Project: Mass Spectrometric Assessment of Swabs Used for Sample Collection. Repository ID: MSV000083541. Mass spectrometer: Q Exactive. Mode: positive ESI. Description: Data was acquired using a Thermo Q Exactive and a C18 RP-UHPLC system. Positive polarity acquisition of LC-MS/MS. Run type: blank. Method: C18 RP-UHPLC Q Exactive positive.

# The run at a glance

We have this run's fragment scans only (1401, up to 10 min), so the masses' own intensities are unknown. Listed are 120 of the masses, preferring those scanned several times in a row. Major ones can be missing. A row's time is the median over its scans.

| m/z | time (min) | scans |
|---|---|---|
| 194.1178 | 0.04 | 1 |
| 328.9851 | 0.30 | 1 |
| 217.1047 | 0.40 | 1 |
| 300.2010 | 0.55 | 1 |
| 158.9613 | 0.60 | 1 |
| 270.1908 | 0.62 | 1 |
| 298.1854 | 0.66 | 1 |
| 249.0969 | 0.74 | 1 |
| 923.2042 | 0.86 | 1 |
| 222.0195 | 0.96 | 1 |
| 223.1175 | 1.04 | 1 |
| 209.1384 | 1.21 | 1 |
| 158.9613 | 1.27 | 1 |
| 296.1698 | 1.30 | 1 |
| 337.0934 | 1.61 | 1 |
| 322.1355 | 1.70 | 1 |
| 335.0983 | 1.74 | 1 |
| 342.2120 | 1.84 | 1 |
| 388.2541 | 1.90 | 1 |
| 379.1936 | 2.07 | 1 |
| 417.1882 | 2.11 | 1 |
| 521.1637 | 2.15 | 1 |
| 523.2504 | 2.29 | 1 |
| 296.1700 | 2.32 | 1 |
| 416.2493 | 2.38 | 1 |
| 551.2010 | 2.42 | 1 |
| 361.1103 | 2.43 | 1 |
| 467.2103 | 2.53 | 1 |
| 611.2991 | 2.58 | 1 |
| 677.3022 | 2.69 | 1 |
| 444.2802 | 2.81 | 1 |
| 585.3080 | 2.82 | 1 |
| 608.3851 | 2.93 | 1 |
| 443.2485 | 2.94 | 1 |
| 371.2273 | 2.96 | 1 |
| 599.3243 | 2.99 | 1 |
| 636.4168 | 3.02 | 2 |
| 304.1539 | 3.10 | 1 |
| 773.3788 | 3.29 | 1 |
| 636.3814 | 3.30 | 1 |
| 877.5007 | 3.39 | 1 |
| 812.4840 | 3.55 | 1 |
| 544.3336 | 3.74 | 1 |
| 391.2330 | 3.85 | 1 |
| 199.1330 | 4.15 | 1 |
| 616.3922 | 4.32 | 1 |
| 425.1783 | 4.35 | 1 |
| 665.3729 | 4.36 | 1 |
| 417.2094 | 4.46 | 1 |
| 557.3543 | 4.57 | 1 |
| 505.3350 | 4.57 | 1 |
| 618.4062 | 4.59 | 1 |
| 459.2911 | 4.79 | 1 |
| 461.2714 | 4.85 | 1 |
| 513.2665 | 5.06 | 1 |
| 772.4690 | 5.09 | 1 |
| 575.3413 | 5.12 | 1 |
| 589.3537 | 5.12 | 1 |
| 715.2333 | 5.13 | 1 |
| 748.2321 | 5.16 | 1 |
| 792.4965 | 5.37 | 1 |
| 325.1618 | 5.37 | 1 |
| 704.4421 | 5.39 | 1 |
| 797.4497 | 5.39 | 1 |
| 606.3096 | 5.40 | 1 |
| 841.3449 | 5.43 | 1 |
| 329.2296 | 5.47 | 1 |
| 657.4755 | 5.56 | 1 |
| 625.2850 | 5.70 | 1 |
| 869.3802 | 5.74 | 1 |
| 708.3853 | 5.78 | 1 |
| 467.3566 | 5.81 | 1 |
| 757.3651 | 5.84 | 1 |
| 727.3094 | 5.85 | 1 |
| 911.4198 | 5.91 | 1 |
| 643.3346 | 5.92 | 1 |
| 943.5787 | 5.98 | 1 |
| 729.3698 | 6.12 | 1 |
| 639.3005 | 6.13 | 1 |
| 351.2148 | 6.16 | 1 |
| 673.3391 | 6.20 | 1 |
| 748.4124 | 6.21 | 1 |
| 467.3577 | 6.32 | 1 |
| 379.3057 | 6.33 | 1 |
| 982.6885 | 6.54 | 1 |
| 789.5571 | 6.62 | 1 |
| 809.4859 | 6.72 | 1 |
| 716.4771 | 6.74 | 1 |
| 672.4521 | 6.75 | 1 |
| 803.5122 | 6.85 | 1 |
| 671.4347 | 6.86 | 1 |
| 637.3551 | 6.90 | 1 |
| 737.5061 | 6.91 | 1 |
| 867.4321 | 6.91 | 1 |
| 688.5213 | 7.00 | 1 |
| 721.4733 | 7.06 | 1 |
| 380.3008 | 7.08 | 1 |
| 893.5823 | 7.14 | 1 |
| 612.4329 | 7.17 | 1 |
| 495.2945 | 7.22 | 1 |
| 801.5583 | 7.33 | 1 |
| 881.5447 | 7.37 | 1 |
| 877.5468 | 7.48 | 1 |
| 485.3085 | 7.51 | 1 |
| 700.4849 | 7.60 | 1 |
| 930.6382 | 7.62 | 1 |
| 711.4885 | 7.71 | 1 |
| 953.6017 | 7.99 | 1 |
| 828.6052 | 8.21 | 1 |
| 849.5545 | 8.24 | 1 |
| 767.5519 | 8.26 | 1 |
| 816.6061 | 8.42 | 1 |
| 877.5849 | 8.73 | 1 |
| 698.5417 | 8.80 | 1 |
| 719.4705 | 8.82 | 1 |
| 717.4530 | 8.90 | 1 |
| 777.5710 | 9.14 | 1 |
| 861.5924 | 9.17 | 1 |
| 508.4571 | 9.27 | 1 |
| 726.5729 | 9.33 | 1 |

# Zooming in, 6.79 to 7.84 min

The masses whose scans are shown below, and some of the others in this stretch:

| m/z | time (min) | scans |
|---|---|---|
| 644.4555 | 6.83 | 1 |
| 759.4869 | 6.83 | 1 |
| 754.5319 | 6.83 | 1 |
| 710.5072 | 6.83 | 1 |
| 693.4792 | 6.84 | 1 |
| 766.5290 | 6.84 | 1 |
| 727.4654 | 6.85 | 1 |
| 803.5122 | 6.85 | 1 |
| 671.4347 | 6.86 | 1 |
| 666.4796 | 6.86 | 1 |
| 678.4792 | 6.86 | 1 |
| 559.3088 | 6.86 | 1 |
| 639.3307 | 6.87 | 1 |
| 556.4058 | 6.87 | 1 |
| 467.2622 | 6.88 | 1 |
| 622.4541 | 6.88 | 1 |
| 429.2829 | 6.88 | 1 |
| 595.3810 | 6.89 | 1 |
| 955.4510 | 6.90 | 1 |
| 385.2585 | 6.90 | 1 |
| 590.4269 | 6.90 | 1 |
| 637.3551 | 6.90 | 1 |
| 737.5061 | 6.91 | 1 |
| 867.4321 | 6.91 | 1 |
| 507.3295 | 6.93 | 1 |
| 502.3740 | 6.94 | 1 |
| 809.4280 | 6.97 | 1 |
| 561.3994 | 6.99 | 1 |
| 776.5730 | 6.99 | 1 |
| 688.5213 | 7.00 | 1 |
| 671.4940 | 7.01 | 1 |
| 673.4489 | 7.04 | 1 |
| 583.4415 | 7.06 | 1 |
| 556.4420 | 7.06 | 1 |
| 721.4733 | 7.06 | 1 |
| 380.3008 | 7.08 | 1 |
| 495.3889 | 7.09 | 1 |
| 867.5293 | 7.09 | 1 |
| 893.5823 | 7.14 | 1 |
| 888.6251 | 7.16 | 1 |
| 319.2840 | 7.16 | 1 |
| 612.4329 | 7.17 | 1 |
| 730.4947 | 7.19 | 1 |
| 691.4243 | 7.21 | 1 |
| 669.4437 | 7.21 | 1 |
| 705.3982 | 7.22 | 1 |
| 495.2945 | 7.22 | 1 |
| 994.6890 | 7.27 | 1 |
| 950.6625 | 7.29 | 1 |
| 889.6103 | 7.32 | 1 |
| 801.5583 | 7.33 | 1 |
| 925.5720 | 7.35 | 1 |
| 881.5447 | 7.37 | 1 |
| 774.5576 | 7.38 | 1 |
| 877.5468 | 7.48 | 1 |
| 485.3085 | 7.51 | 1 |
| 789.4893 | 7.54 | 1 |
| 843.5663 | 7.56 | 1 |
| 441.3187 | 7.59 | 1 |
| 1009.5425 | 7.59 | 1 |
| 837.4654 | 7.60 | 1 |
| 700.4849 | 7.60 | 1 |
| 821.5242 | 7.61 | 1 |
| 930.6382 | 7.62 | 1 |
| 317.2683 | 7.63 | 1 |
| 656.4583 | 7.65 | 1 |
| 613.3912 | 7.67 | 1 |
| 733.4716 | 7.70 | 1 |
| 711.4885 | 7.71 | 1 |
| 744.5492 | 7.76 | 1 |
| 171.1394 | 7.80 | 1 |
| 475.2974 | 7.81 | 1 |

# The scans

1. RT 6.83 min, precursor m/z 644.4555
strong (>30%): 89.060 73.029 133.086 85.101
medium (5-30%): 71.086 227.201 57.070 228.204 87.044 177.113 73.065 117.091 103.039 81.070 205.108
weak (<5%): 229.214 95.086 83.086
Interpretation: Ion formula probably C31H66NO12+. The call may need more than this one scan.
Peaks:
227.201 C14H27O2+
205.108 C9H17O5+
117.091 C6H13O2+
103.039 C4H7O3+
95.086 C7H11+
89.060 C4H9O2+
87.044 C4H7O2+
85.101 C6H13+
83.086 C6H11+
81.070 C6H9+
73.065 C4H9O+
73.029 C3H5O2+
71.086 C5H11+
57.070 C4H9+

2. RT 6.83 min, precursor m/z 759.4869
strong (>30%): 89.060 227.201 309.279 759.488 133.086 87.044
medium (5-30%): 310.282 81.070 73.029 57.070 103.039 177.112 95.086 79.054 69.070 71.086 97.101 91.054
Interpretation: Fragments with one fitting formula: 103.039 C4H7O3+, 97.101 C7H13+, 95.086 C7H11+, 91.054 C7H7+, 89.060 C4H9O2+, 87.044 C4H7O2+, 81.070 C6H9+, 79.054 C6H7+, 73.029 C3H5O2+, 71.086 C5H11+, 69.070 C5H9+, 57.070 C4H9+. Commonly read as 89.060 (polyethylene glycol unit), though other structures fit. Ranked ion formulas (unconfirmed): C40H71O13+, score 0.17.

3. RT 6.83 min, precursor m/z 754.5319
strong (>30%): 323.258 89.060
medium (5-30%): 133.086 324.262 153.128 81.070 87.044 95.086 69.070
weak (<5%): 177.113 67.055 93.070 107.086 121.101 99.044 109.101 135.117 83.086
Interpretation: Ranked ion formulas (unconfirmed): C38H76NO13+, score 0.65. Under C38H76NO13+: fragments: 323.258 C20H35O3+, 153.128 C10H17O+, 95.086 C7H11+, 89.060 C4H9O2+, 87.044 C4H7O2+, 81.070 C6H9+, 69.070 C5H9+, 67.055 C5H7+.

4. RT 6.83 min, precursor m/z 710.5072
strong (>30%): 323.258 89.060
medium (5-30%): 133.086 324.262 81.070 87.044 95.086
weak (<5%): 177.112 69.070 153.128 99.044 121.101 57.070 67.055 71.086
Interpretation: Likely formula C36H68O12 ([M+NH4]+, ion C36H72NO12+). This scan alone may not settle the call.
Peaks:
323.258 C20H35O3+
95.086 C7H11+
89.060 C4H9O2+
87.044 C4H7O2+
81.070 C6H9+
69.070 C5H9+

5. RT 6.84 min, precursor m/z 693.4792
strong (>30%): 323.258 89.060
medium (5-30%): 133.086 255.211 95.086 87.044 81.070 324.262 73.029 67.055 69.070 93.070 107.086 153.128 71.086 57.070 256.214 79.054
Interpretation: Appears at about the same time as scan 4, and together they fit one molecule, C36H68O12, as [M+NH4]+ there and [M+H]+ here. The ion is then C36H69O12+.
Peaks:
323.258 C20H35O3+
255.211 C19H27+
153.128 C10H17O+
107.086 C8H11+
95.086 C7H11+
93.070 C7H9+
89.060 C4H9O2+
87.044 C4H7O2+
81.070 C6H9+
79.054 C6H7+
73.029 C3H5O2+
71.086 C5H11+
69.070 C5H9+
67.055 C5H7+
57.070 C4H9+

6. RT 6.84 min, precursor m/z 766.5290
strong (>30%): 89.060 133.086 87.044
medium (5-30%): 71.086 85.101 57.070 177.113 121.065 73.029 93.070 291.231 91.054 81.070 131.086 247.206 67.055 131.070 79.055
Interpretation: Tentatively CCCCCCCCCc1ccc(OCCOCCOCCOCCOCCOCCOCCOCCOCCOCCOCCOCCO)cc1 or a related isomer (C39H72O13, [M+NH4]+).
Peaks:
291.231 C19H31O2+
247.206 C17H27O+
131.086 C10H11+
131.070 C6H11O3+
121.065 C8H9O+
93.070 C7H9+
91.054 C7H7+
89.060 C4H9O2+
87.044 C4H7O2+
85.101 C6H13+
81.070 C6H9+
79.055 C6H7+
73.029 C3H5O2+
71.086 C5H11+
67.055 C5H7+
57.070 C4H9+
Candidates for C39H72O13 [M+NH4]+, with the chance of each:
CCCCCCCCCc1ccc(OCCOCCOCCOCCOCCOCCOCCOCCOCCOCCOCCOCCO)cc1 0.32
CCCCCCC(C)(C)c1ccc(OCCOCCOCCOCCOCCOCCOCCOCCOCCOCCOCCOCCO)cc1 0.04
not listed 0.64

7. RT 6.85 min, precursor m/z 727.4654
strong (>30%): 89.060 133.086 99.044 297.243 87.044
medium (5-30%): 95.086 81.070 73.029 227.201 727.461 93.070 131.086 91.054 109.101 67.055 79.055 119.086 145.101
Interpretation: Fragments with one fitting formula: 145.101 C11H13+, 131.086 C10H11+, 119.086 C9H11+, 109.101 C8H13+, 99.044 C5H7O2+, 95.086 C7H11+, 93.070 C7H9+, 91.054 C7H7+, 89.060 C4H9O2+, 87.044 C4H7O2+, 81.070 C6H9+, 79.055 C6H7+, 73.029 C3H5O2+, 67.055 C5H7+. Commonly read as 91.054 (benzyl or tropylium), 89.060 (polyethylene glycol unit), though other structures fit. Ranked ion formulas (unconfirmed): C39H67O12+, score 0.15.

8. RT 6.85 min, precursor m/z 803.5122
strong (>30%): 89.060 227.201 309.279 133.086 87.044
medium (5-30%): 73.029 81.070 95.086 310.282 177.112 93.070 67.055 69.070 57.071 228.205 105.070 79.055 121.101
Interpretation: Fragments with one fitting formula: 121.101 C9H13+, 105.070 C8H9+, 95.086 C7H11+, 93.070 C7H9+, 89.060 C4H9O2+, 87.044 C4H7O2+, 81.070 C6H9+, 79.055 C6H7+, 73.029 C3H5O2+, 69.070 C5H9+, 67.055 C5H7+, 57.071 C4H9+. Commonly read as 89.060 (polyethylene glycol unit), though other structures fit.

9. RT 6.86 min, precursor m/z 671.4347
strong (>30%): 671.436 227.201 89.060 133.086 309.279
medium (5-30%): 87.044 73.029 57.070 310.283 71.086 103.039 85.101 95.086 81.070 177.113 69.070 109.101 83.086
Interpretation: Fragments with one fitting formula: 109.101 C8H13+, 103.039 C4H7O3+, 95.086 C7H11+, 89.060 C4H9O2+, 87.044 C4H7O2+, 85.101 C6H13+, 83.086 C6H11+, 81.070 C6H9+, 73.029 C3H5O2+, 71.086 C5H11+, 69.070 C5H9+, 57.070 C4H9+. Commonly read as 89.060 (polyethylene glycol unit), though other structures fit. Ranked ion formulas (unconfirmed): C36H63O11+, score 0.36.

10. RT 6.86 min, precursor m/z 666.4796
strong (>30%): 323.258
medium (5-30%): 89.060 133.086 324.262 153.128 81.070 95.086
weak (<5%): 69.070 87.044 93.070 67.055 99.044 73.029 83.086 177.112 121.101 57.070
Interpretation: Ranked ion formulas (unconfirmed): C34H68NO11+, score 0.60. If right, neutral C34H64O11, [M+NH4]+. Under C34H68NO11+: fragment formulas: 323.258 C20H35O3+, 153.128 C10H17O+, 95.086 C7H11+, 89.060 C4H9O2+, 87.044 C4H7O2+, 81.070 C6H9+, 69.070 C5H9+.

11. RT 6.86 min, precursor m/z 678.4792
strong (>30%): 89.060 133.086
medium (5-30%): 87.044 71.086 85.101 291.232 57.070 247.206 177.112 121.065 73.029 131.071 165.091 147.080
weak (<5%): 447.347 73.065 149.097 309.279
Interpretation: Tentatively CCCCCCCCCc1ccc(OCCOCCOCCOCCOCCOCCOCCOCCOCCOCCO)cc1 or a related isomer (C35H64O11, [M+NH4]+).
Peaks:
291.232 C19H31O2+
247.206 C17H27O+
165.091 C10H13O2+
147.080 C10H11O+
131.071 C6H11O3+
121.065 C8H9O+
89.060 C4H9O2+
87.044 C4H7O2+
85.101 C6H13+
73.065 C4H9O+
73.029 C3H5O2+
71.086 C5H11+
57.070 C4H9+
Candidates for C35H64O11 [M+NH4]+, with the chance of each:
CCCCCCCCCc1ccc(OCCOCCOCCOCCOCCOCCOCCOCCOCCOCCO)cc1 0.17
CCCCCCC(C)(C)c1ccc(OCCOCCOCCOCCOCCOCCOCCOCCOCCOCCO)cc1 0.14
CC(C)CC(C)CC(C)c1ccc(OCCOCCOCCOCCOCCOCCOCCOCCOCCOCCO)cc1 0.06
not listed 0.63

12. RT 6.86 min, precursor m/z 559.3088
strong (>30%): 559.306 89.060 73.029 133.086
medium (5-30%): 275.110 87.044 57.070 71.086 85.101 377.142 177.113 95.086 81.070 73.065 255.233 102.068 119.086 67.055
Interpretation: Fragments with one fitting formula: 119.086 C9H11+, 95.086 C7H11+, 89.060 C4H9O2+, 87.044 C4H7O2+, 85.101 C6H13+, 81.070 C6H9+, 73.065 C4H9O+, 73.029 C3H5O2+, 71.086 C5H11+, 67.055 C5H7+, 57.070 C4H9+. Commonly read as 89.060 (polyethylene glycol unit), though other structures fit. Ranked ion formulas (unconfirmed): C26H48NaO11+, score 0.13.

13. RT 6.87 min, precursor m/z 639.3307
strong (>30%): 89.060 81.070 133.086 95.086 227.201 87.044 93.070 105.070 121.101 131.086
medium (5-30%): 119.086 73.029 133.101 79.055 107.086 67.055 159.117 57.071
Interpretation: Fragments with one fitting formula: 159.117 C12H15+, 131.086 C10H11+, 121.101 C9H13+, 119.086 C9H11+, 107.086 C8H11+, 105.070 C8H9+, 95.086 C7H11+, 93.070 C7H9+, 89.060 C4H9O2+, 87.044 C4H7O2+, 81.070 C6H9+, 79.055 C6H7+, 73.029 C3H5O2+, 67.055 C5H7+, 57.071 C4H9+. Commonly read as 89.060 (polyethylene glycol unit), though other structures fit.

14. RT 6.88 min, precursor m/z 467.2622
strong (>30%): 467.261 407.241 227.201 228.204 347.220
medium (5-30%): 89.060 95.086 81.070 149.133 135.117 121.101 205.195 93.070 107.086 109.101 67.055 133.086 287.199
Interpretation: Likely formula C23H40O8 ([M+Na]+, ion C23H40NaO8+). This scan alone may not settle the call.
Peaks:
467.261 C23H40NaO8+ (precursor)
407.241 C21H36NaO6+
347.220 C19H32NaO4+
287.199 C17H28NaO2+
227.201 C14H27O2+
205.195 C15H25+
149.133 C11H17+
135.117 C10H15+
121.101 C9H13+
109.101 C8H13+
107.086 C8H11+
95.086 C7H11+
93.070 C7H9+
89.060 C4H9O2+
81.070 C6H9+
67.055 C5H7+

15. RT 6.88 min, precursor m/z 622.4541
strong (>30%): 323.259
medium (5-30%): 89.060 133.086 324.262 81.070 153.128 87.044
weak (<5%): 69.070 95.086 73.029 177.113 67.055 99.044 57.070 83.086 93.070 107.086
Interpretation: Likely formula C32H60O10 ([M+NH4]+, ion C32H64NO10+). Likely class: Fatty Acyls.
Peaks:
323.259 C20H35O3+
153.128 C10H17O+
95.086 C7H11+
89.060 C4H9O2+
87.044 C4H7O2+
81.070 C6H9+
73.029 C3H5O2+
69.070 C5H9+

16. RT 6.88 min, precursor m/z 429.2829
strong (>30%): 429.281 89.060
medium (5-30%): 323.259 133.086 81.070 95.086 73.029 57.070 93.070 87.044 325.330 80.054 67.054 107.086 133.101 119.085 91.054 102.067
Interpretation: Fragments with one fitting formula: 119.085 C9H11+, 107.086 C8H11+, 95.086 C7H11+, 93.070 C7H9+, 91.054 C7H7+, 89.060 C4H9O2+, 87.044 C4H7O2+, 81.070 C6H9+, 73.029 C3H5O2+, 67.054 C5H7+, 57.070 C4H9+. Commonly read as 91.054 (benzyl or tropylium), 89.060 (polyethylene glycol unit), though other structures fit. Ranked ion formulas (unconfirmed): C23H41O7+, score 0.30.

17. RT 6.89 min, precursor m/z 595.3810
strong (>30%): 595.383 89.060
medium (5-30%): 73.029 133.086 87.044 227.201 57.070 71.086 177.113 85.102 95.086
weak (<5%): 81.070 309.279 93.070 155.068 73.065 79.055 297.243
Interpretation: Likely formula C31H56O9 ([M+Na]+, ion C31H56NaO9+). This scan alone may not settle the call.
Peaks:
595.383 C31H56NaO9+ (precursor)
309.279 C20H37O2+
297.243 C18H33O3+
227.201 C14H27O2+
155.068 C6H12NaO3+
95.086 C7H11+
93.070 C7H9+
87.044 C4H7O2+
85.102 C6H13+
81.070 C6H9+
79.055 C6H7+
73.065 C4H9O+
73.029 C3H5O2+
71.086 C5H11+
57.070 C4H9+
Candidates for C31H56O9 [M+Na]+, with the chance of each:
CCCCCCC(C)(C)c1ccc(OCCOCCOCCOCCOCCOCCOCCOCCO)cc1 0.18
CCCCCCCCCc1ccc(OCCOCCOCCOCCOCCOCCOCCOCCO)cc1 0.06
not listed 0.76

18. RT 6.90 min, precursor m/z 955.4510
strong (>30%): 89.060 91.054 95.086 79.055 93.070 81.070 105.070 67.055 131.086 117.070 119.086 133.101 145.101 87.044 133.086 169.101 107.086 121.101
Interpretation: Fragments with one fitting formula: 169.101 C13H13+, 145.101 C11H13+, 131.086 C10H11+, 121.101 C9H13+, 119.086 C9H11+, 117.070 C9H9+, 107.086 C8H11+, 105.070 C8H9+, 95.086 C7H11+, 93.070 C7H9+, 91.054 C7H7+, 89.060 C4H9O2+, 87.044 C4H7O2+, 81.070 C6H9+, 79.055 C6H7+, 67.055 C5H7+. Commonly read as 91.054 (benzyl or tropylium), 89.060 (polyethylene glycol unit), though other structures fit.

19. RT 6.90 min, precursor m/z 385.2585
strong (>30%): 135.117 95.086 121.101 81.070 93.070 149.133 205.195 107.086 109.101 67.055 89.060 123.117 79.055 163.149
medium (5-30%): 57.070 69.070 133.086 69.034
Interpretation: Likely formula C21H36O6 ([M+H]+, ion C21H37O6+).
Peaks:
205.195 C15H25+
163.149 C12H19+
149.133 C11H17+
135.117 C10H15+
123.117 C9H15+
121.101 C9H13+
109.101 C8H13+
107.086 C8H11+
95.086 C7H11+
93.070 C7H9+
81.070 C6H9+
79.055 C6H7+
69.070 C5H9+
69.034 C4H5O+
67.055 C5H7+
57.070 C4H9+

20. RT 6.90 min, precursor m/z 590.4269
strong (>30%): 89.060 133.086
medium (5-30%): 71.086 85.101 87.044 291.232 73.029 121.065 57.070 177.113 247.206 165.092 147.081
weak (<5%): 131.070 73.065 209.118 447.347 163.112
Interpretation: Comes out with scan 17, and the two masses fit one molecule, C31H56O9, as [M+Na]+ there and [M+NH4]+ here. Tentatively CCCCCCCCCc1ccc(OCCOCCOCCOCCOCCOCCOCCOCCO)cc1 or a related isomer (C31H56O9, [M+NH4]+).
Peaks:
291.232 C19H31O2+
247.206 C17H27O+
165.092 C10H13O2+
147.081 C10H11O+
131.070 C6H11O3+
121.065 C8H9O+
87.044 C4H7O2+
85.101 C6H13+
73.065 C4H9O+
73.029 C3H5O2+
71.086 C5H11+
57.070 C4H9+
Candidates for C31H56O9 [M+NH4]+, with the chance of each:
CCCCCCCCCc1ccc(OCCOCCOCCOCCOCCOCCOCCOCCO)cc1 0.42
CCCCCCC(C)(C)c1ccc(OCCOCCOCCOCCOCCOCCOCCOCCO)cc1 0.07
CCC(C)CCC(CC)c1ccc(OCCOCCOCCOCCOCCOCCOCCOCCO)cc1 0.03
not listed 0.48

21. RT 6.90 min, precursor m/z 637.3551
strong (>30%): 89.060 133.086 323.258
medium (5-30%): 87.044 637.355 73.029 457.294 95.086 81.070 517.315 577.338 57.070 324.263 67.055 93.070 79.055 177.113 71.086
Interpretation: Precursor loses C6H12O6 to 457.294. Fragments with one fitting formula: 95.086 C7H11+, 93.070 C7H9+, 89.060 C4H9O2+, 87.044 C4H7O2+, 81.070 C6H9+, 79.055 C6H7+, 73.029 C3H5O2+, 71.086 C5H11+, 67.055 C5H7+, 57.070 C4H9+. Commonly read as 89.060 (polyethylene glycol unit), though other structures fit. Ranked ion formulas (unconfirmed): C32H54NaO11+, score 0.26.

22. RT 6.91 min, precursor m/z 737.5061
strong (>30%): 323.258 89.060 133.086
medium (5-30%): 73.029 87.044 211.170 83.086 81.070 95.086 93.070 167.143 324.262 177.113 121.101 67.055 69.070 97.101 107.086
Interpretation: Fragments with one fitting formula: 167.143 C11H19O+, 121.101 C9H13+, 107.086 C8H11+, 97.101 C7H13+, 95.086 C7H11+, 93.070 C7H9+, 89.060 C4H9O2+, 87.044 C4H7O2+, 83.086 C6H11+, 81.070 C6H9+, 73.029 C3H5O2+, 69.070 C5H9+, 67.055 C5H7+. Commonly read as 89.060 (polyethylene glycol unit), though other structures fit. Ranked ion formulas (unconfirmed): C38H73O13+, score 0.19; C39H69N4O9+, score 0.18.

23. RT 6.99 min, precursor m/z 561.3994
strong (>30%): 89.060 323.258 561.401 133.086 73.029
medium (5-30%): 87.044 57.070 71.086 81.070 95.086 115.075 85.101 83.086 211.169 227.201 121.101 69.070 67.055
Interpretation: Likely formula C28H58O9 ([M+Na]+, ion C28H58NaO9+). This ion alone may not settle the call.
Peaks:
561.401 C28H58NaO9+ (precursor)
227.201 C14H27O2+
211.169 C13H23O2+
121.101 C9H13+
115.075 C6H11O2+
95.086 C7H11+
89.060 C4H9O2+
87.044 C4H7O2+
85.101 C6H13+
83.086 C6H11+
81.070 C6H9+
73.029 C3H5O2+
71.086 C5H11+
69.070 C5H9+
67.055 C5H7+
57.070 C4H9+

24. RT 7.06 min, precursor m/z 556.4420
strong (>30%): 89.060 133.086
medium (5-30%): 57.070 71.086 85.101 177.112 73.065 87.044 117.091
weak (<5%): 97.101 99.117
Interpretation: Comes out with scan 23, and the two masses fit one molecule, C28H58O9, as [M+Na]+ there and [M+NH4]+ here. Likely Octaethylene glycol monododecyl ether, CCCCCCCCCCCCOCCOCCOCCOCCOCCOCCOCCOCCO or a close isomer (C28H58O9, [M+NH4]+).
Peaks:
117.091 C6H13O2+
89.060 C4H9O2+
87.044 C4H7O2+
85.101 C6H13+
73.065 C4H9O+
71.086 C5H11+
57.070 C4H9+

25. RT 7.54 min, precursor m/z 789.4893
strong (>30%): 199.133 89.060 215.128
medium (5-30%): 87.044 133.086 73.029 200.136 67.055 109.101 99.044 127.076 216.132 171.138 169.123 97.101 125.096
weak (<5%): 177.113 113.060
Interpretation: Fragments with one fitting formula: 171.138 C10H19O2+, 169.123 C10H17O2+, 127.076 C7H11O2+, 125.096 C8H13O+, 109.101 C8H13+, 99.044 C5H7O2+, 97.101 C7H13+, 89.060 C4H9O2+, 87.044 C4H7O2+, 73.029 C3H5O2+, 67.055 C5H7+. Commonly read as 89.060 (polyethylene glycol unit), though other structures fit.

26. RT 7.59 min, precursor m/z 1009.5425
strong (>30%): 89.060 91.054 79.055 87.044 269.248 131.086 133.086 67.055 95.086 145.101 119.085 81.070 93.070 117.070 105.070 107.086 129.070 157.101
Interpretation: Fragments with one fitting formula: 157.101 C12H13+, 145.101 C11H13+, 131.086 C10H11+, 129.070 C10H9+, 119.085 C9H11+, 117.070 C9H9+, 107.086 C8H11+, 105.070 C8H9+, 95.086 C7H11+, 93.070 C7H9+, 91.054 C7H7+, 89.060 C4H9O2+, 87.044 C4H7O2+, 81.070 C6H9+, 79.055 C6H7+, 67.055 C5H7+. Commonly read as 91.054 (benzyl or tropylium), 89.060 (polyethylene glycol unit), though other structures fit.

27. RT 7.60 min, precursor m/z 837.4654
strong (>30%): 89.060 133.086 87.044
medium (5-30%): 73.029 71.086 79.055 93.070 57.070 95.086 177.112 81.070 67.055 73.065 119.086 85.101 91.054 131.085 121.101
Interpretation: Fragments with one fitting formula: 131.085 C10H11+, 121.101 C9H13+, 119.086 C9H11+, 95.086 C7H11+, 93.070 C7H9+, 91.054 C7H7+, 89.060 C4H9O2+, 87.044 C4H7O2+, 85.101 C6H13+, 81.070 C6H9+, 79.055 C6H7+, 73.065 C4H9O+, 73.029 C3H5O2+, 71.086 C5H11+, 67.055 C5H7+, 57.070 C4H9+. Commonly read as 89.060 (polyethylene glycol unit), though other structures fit.

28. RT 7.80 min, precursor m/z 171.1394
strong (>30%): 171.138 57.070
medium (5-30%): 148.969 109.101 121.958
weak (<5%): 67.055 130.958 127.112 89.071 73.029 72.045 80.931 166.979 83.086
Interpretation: Fragments with one fitting formula: 127.112 C8H15O+, 109.101 C8H13+, 73.029 C3H5O2+, 67.055 C5H7+, 57.070 C4H9+.

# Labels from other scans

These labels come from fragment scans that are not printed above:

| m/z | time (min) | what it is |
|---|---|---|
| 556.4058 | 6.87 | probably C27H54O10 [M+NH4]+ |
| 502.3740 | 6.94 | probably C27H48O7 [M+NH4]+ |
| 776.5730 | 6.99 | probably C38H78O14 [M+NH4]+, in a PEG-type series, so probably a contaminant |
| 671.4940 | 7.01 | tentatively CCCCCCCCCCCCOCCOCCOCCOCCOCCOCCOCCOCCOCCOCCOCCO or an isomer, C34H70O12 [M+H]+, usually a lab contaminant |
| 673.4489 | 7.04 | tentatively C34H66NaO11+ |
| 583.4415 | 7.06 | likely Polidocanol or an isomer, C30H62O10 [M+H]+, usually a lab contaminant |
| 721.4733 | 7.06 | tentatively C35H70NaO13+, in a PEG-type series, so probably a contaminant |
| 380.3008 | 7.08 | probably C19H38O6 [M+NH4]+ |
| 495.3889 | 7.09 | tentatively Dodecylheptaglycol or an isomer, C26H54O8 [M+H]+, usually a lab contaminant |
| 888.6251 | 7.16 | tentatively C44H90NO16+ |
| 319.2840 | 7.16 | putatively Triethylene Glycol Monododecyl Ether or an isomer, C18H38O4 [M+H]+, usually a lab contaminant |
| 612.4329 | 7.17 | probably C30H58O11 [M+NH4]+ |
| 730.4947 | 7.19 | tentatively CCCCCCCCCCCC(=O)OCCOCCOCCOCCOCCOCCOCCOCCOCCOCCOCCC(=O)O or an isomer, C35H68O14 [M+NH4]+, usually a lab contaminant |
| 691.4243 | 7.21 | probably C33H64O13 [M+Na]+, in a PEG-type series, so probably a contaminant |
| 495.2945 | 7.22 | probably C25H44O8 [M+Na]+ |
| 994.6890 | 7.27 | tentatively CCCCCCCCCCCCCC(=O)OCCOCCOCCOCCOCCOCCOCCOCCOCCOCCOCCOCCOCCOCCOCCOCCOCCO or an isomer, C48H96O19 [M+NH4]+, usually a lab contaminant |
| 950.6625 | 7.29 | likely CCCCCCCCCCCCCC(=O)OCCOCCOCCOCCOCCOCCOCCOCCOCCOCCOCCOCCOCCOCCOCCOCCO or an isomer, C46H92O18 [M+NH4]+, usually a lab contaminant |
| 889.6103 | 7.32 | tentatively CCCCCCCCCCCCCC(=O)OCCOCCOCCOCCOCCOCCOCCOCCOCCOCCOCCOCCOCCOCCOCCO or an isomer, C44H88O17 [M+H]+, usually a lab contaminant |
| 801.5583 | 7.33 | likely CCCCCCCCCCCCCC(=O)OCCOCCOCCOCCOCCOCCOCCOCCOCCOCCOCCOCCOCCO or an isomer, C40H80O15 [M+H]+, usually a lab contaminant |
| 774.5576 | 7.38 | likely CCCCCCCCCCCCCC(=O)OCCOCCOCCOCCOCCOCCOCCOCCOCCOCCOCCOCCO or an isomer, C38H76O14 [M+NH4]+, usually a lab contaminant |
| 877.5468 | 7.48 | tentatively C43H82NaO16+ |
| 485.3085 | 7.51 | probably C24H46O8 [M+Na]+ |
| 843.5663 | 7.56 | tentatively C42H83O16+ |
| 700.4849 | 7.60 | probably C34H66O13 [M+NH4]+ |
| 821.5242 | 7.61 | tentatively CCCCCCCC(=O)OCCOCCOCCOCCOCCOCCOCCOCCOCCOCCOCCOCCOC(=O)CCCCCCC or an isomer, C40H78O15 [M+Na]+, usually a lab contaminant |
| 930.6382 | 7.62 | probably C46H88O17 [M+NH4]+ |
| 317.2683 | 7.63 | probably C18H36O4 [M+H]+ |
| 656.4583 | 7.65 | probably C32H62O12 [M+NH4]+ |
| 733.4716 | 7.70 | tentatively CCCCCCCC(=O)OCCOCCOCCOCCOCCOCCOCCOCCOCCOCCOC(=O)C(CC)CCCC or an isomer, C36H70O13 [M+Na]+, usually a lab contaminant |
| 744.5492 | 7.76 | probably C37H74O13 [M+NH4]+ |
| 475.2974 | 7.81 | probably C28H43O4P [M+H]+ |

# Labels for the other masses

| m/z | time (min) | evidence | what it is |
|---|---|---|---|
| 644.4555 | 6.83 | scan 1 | tentatively C31H66NO12+ |
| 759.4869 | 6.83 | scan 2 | unknown |
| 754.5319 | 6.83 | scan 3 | unknown |
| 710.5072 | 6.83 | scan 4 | probably C36H68O12 [M+NH4]+ |
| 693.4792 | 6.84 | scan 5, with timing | probably [M+H]+ of the molecule that gives 710.5072 (C36H68O12) |
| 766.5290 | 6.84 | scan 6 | tentatively CCCCCCCCCc1ccc(OCCOCCOCCOCCOCCOCCOCCOCCOCCOCCOCCOCCO)cc1 or an isomer, C39H72O13 [M+NH4]+, usually a lab contaminant |
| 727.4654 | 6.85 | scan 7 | unknown |
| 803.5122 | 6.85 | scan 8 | unknown |
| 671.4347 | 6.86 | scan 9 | unknown |
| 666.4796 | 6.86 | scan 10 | unknown |
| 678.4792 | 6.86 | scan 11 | tentatively CCCCCCCCCc1ccc(OCCOCCOCCOCCOCCOCCOCCOCCOCCOCCO)cc1 or an isomer, C35H64O11 [M+NH4]+, usually a lab contaminant |
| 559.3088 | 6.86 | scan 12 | unknown |
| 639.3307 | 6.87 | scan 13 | unknown |
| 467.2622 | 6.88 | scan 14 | probably C23H40O8 [M+Na]+ |
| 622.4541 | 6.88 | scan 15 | probably C32H60O10 [M+NH4]+ |
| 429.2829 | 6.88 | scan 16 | unknown |
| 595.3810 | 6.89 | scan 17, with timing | probably [M+Na]+ of the molecule that gives 590.4269 (tentatively CCCCCCCCCc1ccc(OCCOCCOCCOCCOCCOCCOCCOCCO)cc1 or an isomer), usually a lab contaminant |
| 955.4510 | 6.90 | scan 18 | unknown |
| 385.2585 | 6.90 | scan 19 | probably C21H36O6 [M+H]+ |
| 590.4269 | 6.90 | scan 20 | tentatively CCCCCCCCCc1ccc(OCCOCCOCCOCCOCCOCCOCCOCCO)cc1 or an isomer, C31H56O9 [M+NH4]+, usually a lab contaminant |
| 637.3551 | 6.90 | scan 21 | unknown |
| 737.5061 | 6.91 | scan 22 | unknown |
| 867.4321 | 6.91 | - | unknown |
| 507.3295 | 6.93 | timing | probably [M+Na]+ of the molecule that gives 502.3740 (C27H48O7) |
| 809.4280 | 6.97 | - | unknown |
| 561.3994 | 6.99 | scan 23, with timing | probably [M+Na]+ of the molecule that gives 556.4420 (likely Octaethylene glycol monododecyl ether or an isomer), usually a lab contaminant |
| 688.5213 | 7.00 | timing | probably [M+NH4]+ of the molecule that gives 671.4940 (C34H70O12), usually a lab contaminant |
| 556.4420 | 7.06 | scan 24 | likely Octaethylene glycol monododecyl ether or an isomer, C28H58O9 [M+NH4]+, usually a lab contaminant |
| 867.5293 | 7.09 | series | likely an ethoxylated polymer, in a series with steps of C2H4O |
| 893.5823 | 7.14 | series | likely an ethoxylated polymer, in a series with steps of C2H4O |
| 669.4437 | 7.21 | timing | probably [M+H]+ of the molecule that gives 691.4243 (C33H64O13), in a PEG-type series, so probably a contaminant |
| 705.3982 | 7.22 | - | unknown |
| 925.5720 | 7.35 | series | likely an ethoxylated polymer, in a series with steps of C2H4O |
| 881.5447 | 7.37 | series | likely an ethoxylated polymer, in a series with steps of C2H4O |
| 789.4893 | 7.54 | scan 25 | unknown |
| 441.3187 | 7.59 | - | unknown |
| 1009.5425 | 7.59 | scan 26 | unknown |
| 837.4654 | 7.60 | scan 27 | unknown |
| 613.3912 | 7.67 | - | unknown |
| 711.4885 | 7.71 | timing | probably [M+H]+ of the molecule that gives 733.4716 (C36H70O13), usually a lab contaminant |
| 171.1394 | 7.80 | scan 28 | unknown |

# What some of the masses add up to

- At 6.83 min, 2 masses probably come from one molecule, C36H68O12: 710.5072 [M+NH4]+ and 693.4792 [M+H]+.
- At 6.90 min, 2 masses probably come from one molecule, tentatively CCCCCCCCCc1ccc(OCCOCCOCCOCCOCCOCCOCCOCCO)cc1 or an isomer (C31H56O9), usually a lab contaminant: 590.4269 [M+NH4]+ and 595.3810 [M+Na]+.
- At 6.94 min, 2 masses probably come from one molecule, C27H48O7: 502.3740 [M+NH4]+ and 507.3295 [M+Na]+.
- At 7.01 min, 2 masses probably come from one molecule, tentatively CCCCCCCCCCCCOCCOCCOCCOCCOCCOCCOCCOCCOCCOCCOCCO or an isomer (C34H70O12), usually a lab contaminant: 671.4940 [M+H]+ and 688.5213 [M+NH4]+.
- At 7.06 min, 2 masses probably come from one molecule, likely Octaethylene glycol monododecyl ether or an isomer (C28H58O9), usually a lab contaminant: 556.4420 [M+NH4]+ and 561.3994 [M+Na]+.
- At 7.21 min, 2 masses probably come from one molecule, C33H64O13, in a PEG-type series, so probably a contaminant: 691.4243 [M+Na]+ and 669.4437 [M+H]+.
- At 7.70 min, 2 masses probably come from one molecule, tentatively CCCCCCCC(=O)OCCOCCOCCOCCOCCOCCOCCOCCOCCOCCOC(=O)C(CC)CCCC or an isomer (C36H70O13), usually a lab contaminant: 733.4716 [M+Na]+ and 711.4885 [M+H]+.